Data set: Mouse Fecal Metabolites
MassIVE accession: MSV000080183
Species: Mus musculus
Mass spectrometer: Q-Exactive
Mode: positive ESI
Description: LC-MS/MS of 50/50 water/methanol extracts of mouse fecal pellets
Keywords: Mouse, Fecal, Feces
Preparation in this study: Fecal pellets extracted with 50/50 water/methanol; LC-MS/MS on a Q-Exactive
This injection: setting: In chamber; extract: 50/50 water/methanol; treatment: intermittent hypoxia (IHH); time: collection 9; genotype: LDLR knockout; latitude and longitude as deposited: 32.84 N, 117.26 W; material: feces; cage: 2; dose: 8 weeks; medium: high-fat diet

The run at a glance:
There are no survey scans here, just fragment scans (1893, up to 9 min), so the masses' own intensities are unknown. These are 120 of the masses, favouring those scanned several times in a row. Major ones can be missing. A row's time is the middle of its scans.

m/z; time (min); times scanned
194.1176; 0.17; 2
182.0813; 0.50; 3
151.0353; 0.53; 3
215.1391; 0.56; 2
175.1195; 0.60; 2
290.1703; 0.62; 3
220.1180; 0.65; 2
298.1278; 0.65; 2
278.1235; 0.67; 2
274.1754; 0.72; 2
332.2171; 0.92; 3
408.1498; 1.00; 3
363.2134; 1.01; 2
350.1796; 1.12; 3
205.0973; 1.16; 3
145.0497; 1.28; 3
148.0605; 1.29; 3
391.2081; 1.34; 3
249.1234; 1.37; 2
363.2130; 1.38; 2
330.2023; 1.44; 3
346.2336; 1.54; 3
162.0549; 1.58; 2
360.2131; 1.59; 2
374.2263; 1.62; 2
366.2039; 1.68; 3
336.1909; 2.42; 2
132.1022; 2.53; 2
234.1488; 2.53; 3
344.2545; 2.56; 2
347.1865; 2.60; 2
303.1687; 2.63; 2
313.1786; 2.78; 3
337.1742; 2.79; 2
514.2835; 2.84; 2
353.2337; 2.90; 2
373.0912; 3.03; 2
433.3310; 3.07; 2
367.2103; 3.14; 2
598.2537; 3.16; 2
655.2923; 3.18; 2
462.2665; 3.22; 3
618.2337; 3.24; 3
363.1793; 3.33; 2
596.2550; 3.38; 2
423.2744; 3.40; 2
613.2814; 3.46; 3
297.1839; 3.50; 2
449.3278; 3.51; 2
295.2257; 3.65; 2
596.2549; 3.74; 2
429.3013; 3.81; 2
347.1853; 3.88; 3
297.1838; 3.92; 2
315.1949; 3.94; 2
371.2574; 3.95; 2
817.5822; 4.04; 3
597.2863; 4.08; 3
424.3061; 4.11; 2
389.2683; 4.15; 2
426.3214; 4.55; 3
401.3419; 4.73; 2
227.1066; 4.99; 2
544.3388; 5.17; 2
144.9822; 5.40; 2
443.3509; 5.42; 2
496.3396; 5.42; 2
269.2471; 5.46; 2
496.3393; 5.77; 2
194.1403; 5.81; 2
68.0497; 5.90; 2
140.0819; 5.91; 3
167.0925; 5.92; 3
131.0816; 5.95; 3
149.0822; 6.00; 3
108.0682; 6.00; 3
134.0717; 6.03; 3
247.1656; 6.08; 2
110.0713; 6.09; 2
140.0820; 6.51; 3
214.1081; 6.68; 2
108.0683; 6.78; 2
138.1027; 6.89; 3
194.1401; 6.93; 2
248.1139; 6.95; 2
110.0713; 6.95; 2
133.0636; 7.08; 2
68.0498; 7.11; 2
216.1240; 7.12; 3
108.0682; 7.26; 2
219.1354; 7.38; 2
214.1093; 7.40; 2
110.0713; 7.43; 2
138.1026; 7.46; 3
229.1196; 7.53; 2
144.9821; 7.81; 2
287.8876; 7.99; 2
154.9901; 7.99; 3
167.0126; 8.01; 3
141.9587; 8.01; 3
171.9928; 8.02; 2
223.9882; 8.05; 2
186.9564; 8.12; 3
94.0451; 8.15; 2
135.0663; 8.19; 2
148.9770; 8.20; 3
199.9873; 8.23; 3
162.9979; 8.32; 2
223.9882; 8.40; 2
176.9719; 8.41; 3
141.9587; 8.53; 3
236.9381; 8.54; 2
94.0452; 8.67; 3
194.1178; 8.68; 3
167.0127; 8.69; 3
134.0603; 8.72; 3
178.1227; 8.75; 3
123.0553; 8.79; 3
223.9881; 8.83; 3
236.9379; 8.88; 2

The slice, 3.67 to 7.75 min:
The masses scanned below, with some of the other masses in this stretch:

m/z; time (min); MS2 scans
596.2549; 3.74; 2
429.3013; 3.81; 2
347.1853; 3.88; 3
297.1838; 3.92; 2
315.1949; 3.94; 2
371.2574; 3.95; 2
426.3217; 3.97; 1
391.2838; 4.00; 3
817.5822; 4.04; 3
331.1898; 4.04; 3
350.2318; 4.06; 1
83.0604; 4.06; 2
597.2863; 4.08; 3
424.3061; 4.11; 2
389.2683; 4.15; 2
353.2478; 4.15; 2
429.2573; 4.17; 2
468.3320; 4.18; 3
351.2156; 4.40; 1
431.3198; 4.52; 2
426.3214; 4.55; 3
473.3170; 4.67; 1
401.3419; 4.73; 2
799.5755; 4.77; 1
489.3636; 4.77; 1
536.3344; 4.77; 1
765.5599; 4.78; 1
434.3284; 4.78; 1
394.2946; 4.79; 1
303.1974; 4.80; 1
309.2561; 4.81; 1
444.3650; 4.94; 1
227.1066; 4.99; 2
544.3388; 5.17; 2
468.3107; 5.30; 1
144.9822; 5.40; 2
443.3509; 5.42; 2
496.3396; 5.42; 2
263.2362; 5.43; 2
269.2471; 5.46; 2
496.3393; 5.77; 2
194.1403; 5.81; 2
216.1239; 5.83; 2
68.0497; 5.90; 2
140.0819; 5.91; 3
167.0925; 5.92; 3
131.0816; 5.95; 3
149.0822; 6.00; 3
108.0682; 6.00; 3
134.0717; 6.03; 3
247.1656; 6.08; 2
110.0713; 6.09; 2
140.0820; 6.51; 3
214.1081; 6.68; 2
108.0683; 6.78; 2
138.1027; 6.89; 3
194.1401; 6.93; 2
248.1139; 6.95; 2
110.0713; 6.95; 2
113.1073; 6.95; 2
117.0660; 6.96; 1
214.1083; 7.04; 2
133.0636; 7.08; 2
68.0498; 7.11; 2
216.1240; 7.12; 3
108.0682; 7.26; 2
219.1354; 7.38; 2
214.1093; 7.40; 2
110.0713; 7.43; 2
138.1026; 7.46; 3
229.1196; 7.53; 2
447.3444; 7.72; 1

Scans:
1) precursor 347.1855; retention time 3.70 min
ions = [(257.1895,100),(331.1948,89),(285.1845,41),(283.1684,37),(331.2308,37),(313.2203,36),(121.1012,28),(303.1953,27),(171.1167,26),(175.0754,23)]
The ion is C20H27O5+.
Annotated peaks:
  303.1953 C19H27O3+ loss of CO2
  285.1845 C19H25O2+ loss of CH2O3
  283.1684 C19H23O2+ loss of CH2O2 + H2O
  257.1895 C18H25O+ loss of C2H2O4
  175.0754 C11H11O2+
  171.1167 C13H15+
  121.1012 C9H13+

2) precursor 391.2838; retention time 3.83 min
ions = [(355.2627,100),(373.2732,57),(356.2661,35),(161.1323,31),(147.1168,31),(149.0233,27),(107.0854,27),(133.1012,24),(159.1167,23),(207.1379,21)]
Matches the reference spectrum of cholic acid. Formula C24H40O5, ion [M+H-H2O]+, structure CC(CCC(=O)O)C1CCC2C3C(O)CC4CC(O)CCC4(C)C3CC(O)C12C. Could also be Muricholic acid (CC(CCC(=O)O)C1CCC2C3C(O)C(O)C4CC(O)CCC4(C)C3CCC12C).
Annotated peaks:
  373.2732 C24H37O3+ loss of H2O
  355.2627 C24H35O2+ loss of 2 H2O
  207.1379 C13H19O2+
  161.1323 C12H17+
  159.1167 C12H15+
  147.1168 C11H15+
  133.1012 C10H13+
  107.0854 C8H11+

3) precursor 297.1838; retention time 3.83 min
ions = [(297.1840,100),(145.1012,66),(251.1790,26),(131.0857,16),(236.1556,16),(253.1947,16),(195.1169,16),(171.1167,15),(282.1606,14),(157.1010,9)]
The ion is C20H25O2+.
Annotated peaks:
  297.1840 C20H25O2+ (precursor)
  282.1606 C19H22O2+•
  253.1947 C19H25+ loss of CO2
  251.1790 C19H23+ loss of CH2O2
  236.1556 C18H20+•
  195.1169 C15H15+
  171.1167 C13H15+
  157.1010 C12H13+
  145.1012 C11H13+
  131.0857 C10H11+

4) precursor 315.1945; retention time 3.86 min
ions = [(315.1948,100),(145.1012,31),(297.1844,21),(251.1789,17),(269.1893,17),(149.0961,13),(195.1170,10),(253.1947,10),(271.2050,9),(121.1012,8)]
The ion is C20H27O3+.
Annotated peaks:
  315.1948 C20H27O3+ (precursor)
  297.1844 C20H25O2+ loss of H2O
  271.2050 C19H27O+ loss of CO2
  269.1893 C19H25O+ loss of CH2O2
  253.1947 C19H25+ loss of CH2O3
  251.1789 C19H23+ loss of CH2O2 + H2O
  195.1170 C15H15+
  149.0961 C10H13O+
  145.1012 C11H13+
  121.1012 C9H13+

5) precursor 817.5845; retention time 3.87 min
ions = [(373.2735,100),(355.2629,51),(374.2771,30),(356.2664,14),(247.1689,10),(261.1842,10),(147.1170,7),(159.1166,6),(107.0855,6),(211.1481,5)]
The ion is C48H81O10+. Likely class: Steroids and steroid derivatives.
Annotated peaks:
  373.2735 C24H37O3+
  355.2629 C24H35O2+
  261.1842 C17H25O2+
  247.1689 C16H23O2+
  211.1481 C16H19+
  159.1166 C12H15+
  147.1170 C11H15+
  107.0855 C8H11+

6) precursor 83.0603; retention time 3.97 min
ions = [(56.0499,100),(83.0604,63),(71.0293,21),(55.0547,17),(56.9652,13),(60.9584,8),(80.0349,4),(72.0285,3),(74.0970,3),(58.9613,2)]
C4H7N2+; most likely C4H6N2 as [M+H]+. No structure assigned.
Possible structures for C4H6N2 [M+H]+ (probability):
  0.48 Fomepizole, Cc1cn[nH]c1
  0.06 4-methylimidazole, Cc1cnc[nH]1
  0.46 not listed
Annotated peaks:
  83.0604 C4H7N2+ (precursor)
  56.0499 C3H6N+ loss of HCN

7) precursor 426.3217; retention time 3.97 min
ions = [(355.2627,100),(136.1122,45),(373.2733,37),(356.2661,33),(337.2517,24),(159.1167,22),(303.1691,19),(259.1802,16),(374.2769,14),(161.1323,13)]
The ion is C24H44NO5+.
Annotated peaks:
  373.2733 C24H37O3+ loss of 2 H2O + NH3
  355.2627 C24H35O2+
  337.2517 C24H33O+
  161.1323 C12H17+
  159.1167 C12H15+

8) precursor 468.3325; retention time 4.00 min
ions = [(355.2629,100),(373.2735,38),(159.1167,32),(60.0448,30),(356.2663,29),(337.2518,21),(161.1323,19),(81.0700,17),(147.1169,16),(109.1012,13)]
The ion is C26H46NO6+.
Annotated peaks:
  373.2735 C24H37O3+
  355.2629 C24H35O2+
  337.2518 C24H33O+
  161.1323 C12H17+
  159.1167 C12H15+
  147.1169 C11H15+
  109.1012 C8H13+
  81.0700 C6H9+

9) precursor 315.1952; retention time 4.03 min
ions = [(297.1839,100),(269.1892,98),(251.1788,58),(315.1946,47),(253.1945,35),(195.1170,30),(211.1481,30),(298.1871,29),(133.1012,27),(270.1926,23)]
The ion is C20H27O3+.
Annotated peaks:
  315.1946 C20H27O3+ (precursor)
  297.1839 C20H25O2+ loss of H2O
  269.1892 C19H25O+ loss of CH2O2
  253.1945 C19H25+ loss of CH2O3
  251.1788 C19H23+ loss of CH2O2 + H2O
  211.1481 C16H19+
  195.1170 C15H15+
  133.1012 C10H13+

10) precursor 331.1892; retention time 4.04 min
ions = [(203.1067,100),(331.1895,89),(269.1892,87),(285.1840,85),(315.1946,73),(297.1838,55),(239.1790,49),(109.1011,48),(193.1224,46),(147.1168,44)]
The ion is C20H27O4+.
Annotated peaks:
  331.1895 C20H27O4+ (precursor)
  285.1840 C19H25O2+ loss of CH2O2
  269.1892 C19H25O+ loss of CH2O3
  239.1790 C18H23+ loss of C2H4O4
  203.1067 C13H15O2+
  193.1224 C12H17O2+
  147.1168 C11H15+
  109.1011 C8H13+

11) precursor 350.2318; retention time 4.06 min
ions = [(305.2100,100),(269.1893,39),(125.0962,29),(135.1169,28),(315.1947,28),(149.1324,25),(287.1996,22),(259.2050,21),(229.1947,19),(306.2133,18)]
C20H32NO4+; most likely C20H28O4 as [M+NH4]+. No structure assigned.
Annotated peaks:
  315.1947 C20H27O3+ loss of H2O + NH3
  305.2100 C19H29O3+ loss of CH3NO
  287.1996 C19H27O2+ loss of CH5NO2
  269.1893 C19H25O+
  259.2050 C18H27O+ loss of C2H5NO3
  229.1947 C17H25+
  149.1324 C11H17+
  135.1169 C10H15+
  125.0962 C8H13O+

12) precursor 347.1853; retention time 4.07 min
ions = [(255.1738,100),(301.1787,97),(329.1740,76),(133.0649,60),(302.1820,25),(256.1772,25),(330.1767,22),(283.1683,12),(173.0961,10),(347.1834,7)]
C20H27O5+; most likely C20H26O5 as [M+H]+. No structure assigned.
Annotated peaks:
  347.1834 C20H27O5+ (precursor)
  329.1740 C20H25O4+ loss of H2O
  301.1787 C19H25O3+ loss of CH2O2
  283.1683 C19H23O2+ loss of CH2O2 + H2O
  255.1738 C18H23O+ loss of C2H4O4
  173.0961 C12H13O+
  133.0649 C9H9O+

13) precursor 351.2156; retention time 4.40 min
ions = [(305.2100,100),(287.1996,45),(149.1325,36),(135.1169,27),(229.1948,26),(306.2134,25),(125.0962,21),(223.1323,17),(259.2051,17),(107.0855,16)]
C20H31O5+; most likely C20H30O5 as [M+H]+. No structure assigned.
Annotated peaks:
  305.2100 C19H29O3+ loss of CH2O2
  287.1996 C19H27O2+ loss of CH2O2 + H2O
  259.2051 C18H27O+ loss of C2H4O4
  229.1948 C17H25+
  223.1323 C13H19O3+
  149.1325 C11H17+
  135.1169 C10H15+
  125.0962 C8H13O+
  107.0855 C8H11+

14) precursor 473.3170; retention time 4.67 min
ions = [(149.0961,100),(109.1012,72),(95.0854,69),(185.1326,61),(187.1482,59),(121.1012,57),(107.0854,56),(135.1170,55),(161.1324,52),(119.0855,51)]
Fragments with one fitting formula: 161.1324 C12H17+, 135.1170 C10H15+, 121.1012 C9H13+, 119.0855 C9H11+, 109.1012 C8H13+, 107.0854 C8H11+, 95.0854 C7H11+. Tentative formulas, best first: C29H46O3P+ 0.11. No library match.

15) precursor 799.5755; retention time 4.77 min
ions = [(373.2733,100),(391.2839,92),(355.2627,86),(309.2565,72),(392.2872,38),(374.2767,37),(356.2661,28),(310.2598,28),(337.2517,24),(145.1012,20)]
Fragments with one fitting formula: 145.1012 C11H13+. No confident formula. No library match.

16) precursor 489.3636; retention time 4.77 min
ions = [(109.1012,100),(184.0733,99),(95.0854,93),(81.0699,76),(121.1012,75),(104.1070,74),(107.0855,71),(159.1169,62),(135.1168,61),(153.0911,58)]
Fragments with one fitting formula: 159.1169 C12H15+, 135.1168 C10H15+, 121.1012 C9H13+, 109.1012 C8H13+, 107.0855 C8H11+, 104.1070 C5H14NO+, 95.0854 C7H11+, 81.0699 C6H9+. Often a marker: 104.1070 (choline); isomers are possible. No confident formula. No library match.

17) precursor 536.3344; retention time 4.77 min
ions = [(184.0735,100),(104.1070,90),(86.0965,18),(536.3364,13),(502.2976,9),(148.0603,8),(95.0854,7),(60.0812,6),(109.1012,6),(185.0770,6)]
Tentative formulas, best first: C26H51NO8P+ 0.83. The first would be C26H50NO8P as [M+H]+. Under C26H51NO8P+: assigned product ions: 184.0735 C5H15NO4P+, 148.0603 C5H10NO4+, 109.1012 C8H13+, 104.1070 C5H14NO+, 95.0854 C7H11+, 86.0965 C5H12N+, 60.0812 C3H10N+. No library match.

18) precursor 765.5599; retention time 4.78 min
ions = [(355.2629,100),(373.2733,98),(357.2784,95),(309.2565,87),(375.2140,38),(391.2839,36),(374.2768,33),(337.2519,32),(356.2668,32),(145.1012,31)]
Best ion formula, uncertain: C48H77O7+.
Possible structures for C48H76O7 [M+H]+ (probability):
  0.29 CC(CCC(=O)OC1CCC2(C)C(CCC3C2CC(O)C2(C)C(C(C)CCC(=O)O)CCC32)C1)C1CCC2C3CCC4CC(O)CCC4(C)C3CC(=O)C12C
  0.04 CC(CCC(=O)O)C1CCC2C3C(O)CC4CC(OC(=O)CCC(C)C5CCC6C7CCC8CC(O)CCC8(C)C7CC(=O)C56C)CCC4(C)C3CCC12C (in silico)
  0.67 not listed
Annotated peaks:
  391.2839 C24H39O4+
  375.2140 C22H31O5+
  373.2733 C24H37O3+
  357.2784 C24H37O2+
  355.2629 C24H35O2+
  337.2519 C24H33O+
  309.2565 C23H33+
  145.1012 C11H13+

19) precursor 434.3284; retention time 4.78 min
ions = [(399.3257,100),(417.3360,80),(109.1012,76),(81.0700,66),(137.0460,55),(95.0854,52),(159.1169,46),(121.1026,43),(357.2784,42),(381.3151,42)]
Best ion formula, uncertain: C26H44NO4+. A better scan would help confirm this.
Annotated peaks:
  357.2784 C24H37O2+ loss of C2H7NO2
  159.1169 C12H15+
  109.1012 C8H13+
  95.0854 C7H11+
  81.0700 C6H9+

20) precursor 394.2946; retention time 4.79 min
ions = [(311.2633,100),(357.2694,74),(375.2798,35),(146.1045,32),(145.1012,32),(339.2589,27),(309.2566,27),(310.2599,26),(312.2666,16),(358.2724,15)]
The ion is C23H40NO4+. A better scan would help confirm this.

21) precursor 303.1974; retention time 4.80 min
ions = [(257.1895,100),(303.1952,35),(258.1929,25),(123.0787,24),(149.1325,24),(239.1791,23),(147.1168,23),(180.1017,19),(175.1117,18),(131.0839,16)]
C19H27O3+; most likely C19H26O3 as [M+H]+. No structure assigned.
Possible structures for C19H26O3 [M+H]+ (probability):
  0.04 CC1(C(=O)O)CCCC2(C)C3=CCC4CC3(CCC12)CC4=O
  0.04 CC12CCCC3(OC1=O)C2CCC12CC(=O)C(CCC13C)C2
  0.03 CC12CCCC3(COC1=O)C1CCC4CC1(CCC23)CC4=O
  0.89 not listed
Annotated peaks:
  303.1952 C19H27O3+ (precursor)
  257.1895 C18H25O+ loss of CH2O2
  239.1791 C18H23+ loss of CH2O2 + H2O
  175.1117 C12H15O+
  149.1325 C11H17+
  147.1168 C11H15+

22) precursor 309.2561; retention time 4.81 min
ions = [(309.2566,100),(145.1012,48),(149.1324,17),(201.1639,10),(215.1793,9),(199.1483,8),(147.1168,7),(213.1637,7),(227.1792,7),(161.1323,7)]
Best ion formula, uncertain: C23H33+. Possibly formed in the source.
Annotated peaks:
  309.2566 C23H33+ (precursor)
  227.1792 C17H23+ loss of C6H10
  215.1793 C16H23+ loss of C7H10
  213.1637 C16H21+ loss of C7H12
  201.1639 C15H21+
  199.1483 C15H19+
  161.1323 C12H17+
  149.1324 C11H17+
  147.1168 C11H15+
  145.1012 C11H13+

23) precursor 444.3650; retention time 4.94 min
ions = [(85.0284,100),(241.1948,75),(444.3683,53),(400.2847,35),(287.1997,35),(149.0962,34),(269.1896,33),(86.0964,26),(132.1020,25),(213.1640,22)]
C25H50NO5+; most likely C25H49NO5 as [M+H]+. No structure assigned. A better scan would help confirm this.
Annotated peaks:
  444.3683 C25H50NO5+ (precursor)
  241.1948 C18H25+
  213.1640 C16H21+
  149.0962 C10H13O+
  132.1020 C6H14NO2+
  86.0964 C5H12N+
  85.0284 C4H5O2+

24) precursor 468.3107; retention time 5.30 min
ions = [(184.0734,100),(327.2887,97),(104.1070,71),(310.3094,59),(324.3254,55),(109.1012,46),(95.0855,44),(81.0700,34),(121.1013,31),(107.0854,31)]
Best ion formula, uncertain: C22H47NO7P+. Likely class: Glycerophospholipids.
Annotated peaks:
  327.2887 C20H39O3+
  324.3254 C21H42NO+
  310.3094 C20H40NO+
  184.0734 C5H15NO4P+
  121.1013 C9H13+
  109.1012 C8H13+
  107.0854 C8H11+
  104.1070 C5H14NO+
  95.0855 C7H11+
  81.0700 C6H9+

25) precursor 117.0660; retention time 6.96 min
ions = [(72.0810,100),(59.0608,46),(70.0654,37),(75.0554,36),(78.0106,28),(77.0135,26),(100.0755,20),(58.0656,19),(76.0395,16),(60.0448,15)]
C4H9N2O2+; most likely C4H8N2O2 as [M+H]+. No structure assigned.

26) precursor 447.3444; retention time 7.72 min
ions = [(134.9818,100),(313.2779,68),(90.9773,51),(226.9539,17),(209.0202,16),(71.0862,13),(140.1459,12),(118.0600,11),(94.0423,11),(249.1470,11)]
Fragments with one fitting formula: 71.0862 C5H11+. No confident formula. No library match.

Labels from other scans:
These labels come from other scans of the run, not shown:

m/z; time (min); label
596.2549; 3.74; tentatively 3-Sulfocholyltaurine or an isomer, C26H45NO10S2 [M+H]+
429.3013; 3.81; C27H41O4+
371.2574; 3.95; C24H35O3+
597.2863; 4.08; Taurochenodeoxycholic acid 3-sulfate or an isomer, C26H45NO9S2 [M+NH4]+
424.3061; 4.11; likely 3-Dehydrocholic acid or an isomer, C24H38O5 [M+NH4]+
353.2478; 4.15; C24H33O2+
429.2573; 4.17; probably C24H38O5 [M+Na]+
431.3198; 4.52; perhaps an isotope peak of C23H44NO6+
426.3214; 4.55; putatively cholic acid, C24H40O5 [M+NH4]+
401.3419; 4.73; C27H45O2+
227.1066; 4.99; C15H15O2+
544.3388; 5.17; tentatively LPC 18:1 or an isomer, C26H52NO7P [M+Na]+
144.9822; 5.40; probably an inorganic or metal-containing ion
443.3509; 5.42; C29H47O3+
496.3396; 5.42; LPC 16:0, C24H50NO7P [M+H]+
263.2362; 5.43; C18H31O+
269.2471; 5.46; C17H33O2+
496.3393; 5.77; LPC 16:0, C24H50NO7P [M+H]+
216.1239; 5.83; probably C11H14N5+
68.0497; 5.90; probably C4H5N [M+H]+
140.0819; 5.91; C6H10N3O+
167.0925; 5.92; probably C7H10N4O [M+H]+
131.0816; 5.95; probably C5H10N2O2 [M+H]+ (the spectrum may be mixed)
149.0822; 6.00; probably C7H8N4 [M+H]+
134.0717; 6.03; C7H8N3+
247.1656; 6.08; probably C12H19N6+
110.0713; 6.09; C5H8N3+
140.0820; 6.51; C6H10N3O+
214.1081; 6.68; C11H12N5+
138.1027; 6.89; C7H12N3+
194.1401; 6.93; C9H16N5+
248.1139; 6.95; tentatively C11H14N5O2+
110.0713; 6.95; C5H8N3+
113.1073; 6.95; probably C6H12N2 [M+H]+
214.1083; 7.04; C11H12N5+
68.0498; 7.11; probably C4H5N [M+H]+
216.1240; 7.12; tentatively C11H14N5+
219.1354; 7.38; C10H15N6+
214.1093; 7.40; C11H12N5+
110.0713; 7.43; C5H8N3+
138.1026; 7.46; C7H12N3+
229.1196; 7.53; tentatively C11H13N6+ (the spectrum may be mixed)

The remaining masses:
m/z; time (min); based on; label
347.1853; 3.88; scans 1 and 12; probably C20H26O5 [M+H]+
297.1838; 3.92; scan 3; C20H25O2+
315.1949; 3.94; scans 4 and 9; C20H27O3+
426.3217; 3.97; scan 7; C24H44NO5+
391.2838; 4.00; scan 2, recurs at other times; putatively cholic acid or an isomer, C24H40O5 [M+H-H2O]+ (perhaps background, or a peak's tail)
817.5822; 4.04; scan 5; C48H81O10+
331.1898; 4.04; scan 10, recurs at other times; C20H27O4+ (perhaps background, or a peak's tail)
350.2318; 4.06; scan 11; probably C20H28O4 [M+NH4]+
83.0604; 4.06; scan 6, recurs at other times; probably C4H6N2 [M+H]+ (perhaps background, or a peak's tail)
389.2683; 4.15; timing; probably [M+H-H2O]+ of the molecule that gives 424.3061 (likely 3-Dehydrocholic acid or an isomer)
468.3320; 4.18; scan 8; C26H46NO6+
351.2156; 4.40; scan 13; probably C20H30O5 [M+H]+
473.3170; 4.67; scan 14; unlabelled
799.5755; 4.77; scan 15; unlabelled
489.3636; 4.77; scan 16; unlabelled
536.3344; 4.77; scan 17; unlabelled
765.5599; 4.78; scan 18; tentatively C48H77O7+
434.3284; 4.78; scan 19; tentatively C26H44NO4+
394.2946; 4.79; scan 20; probably C23H40NO4+
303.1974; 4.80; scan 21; probably C19H26O3 [M+H]+
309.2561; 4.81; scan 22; tentatively C23H33+
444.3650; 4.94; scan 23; probably C25H49NO5 [M+H]+
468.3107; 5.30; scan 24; tentatively C22H47NO7P+
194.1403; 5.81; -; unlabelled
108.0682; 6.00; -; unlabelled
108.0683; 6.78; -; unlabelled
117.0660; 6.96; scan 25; probably C4H8N2O2 [M+H]+
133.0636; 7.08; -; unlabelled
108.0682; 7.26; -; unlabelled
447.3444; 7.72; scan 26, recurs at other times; unlabelled (perhaps background, or a peak's tail)

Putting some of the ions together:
- At 4.11 min, 2 masses probably come from one molecule, likely 3-Dehydrocholic acid or an isomer (C24H38O5): 424.3061 [M+NH4]+ and 389.2683 [M+H-H2O]+.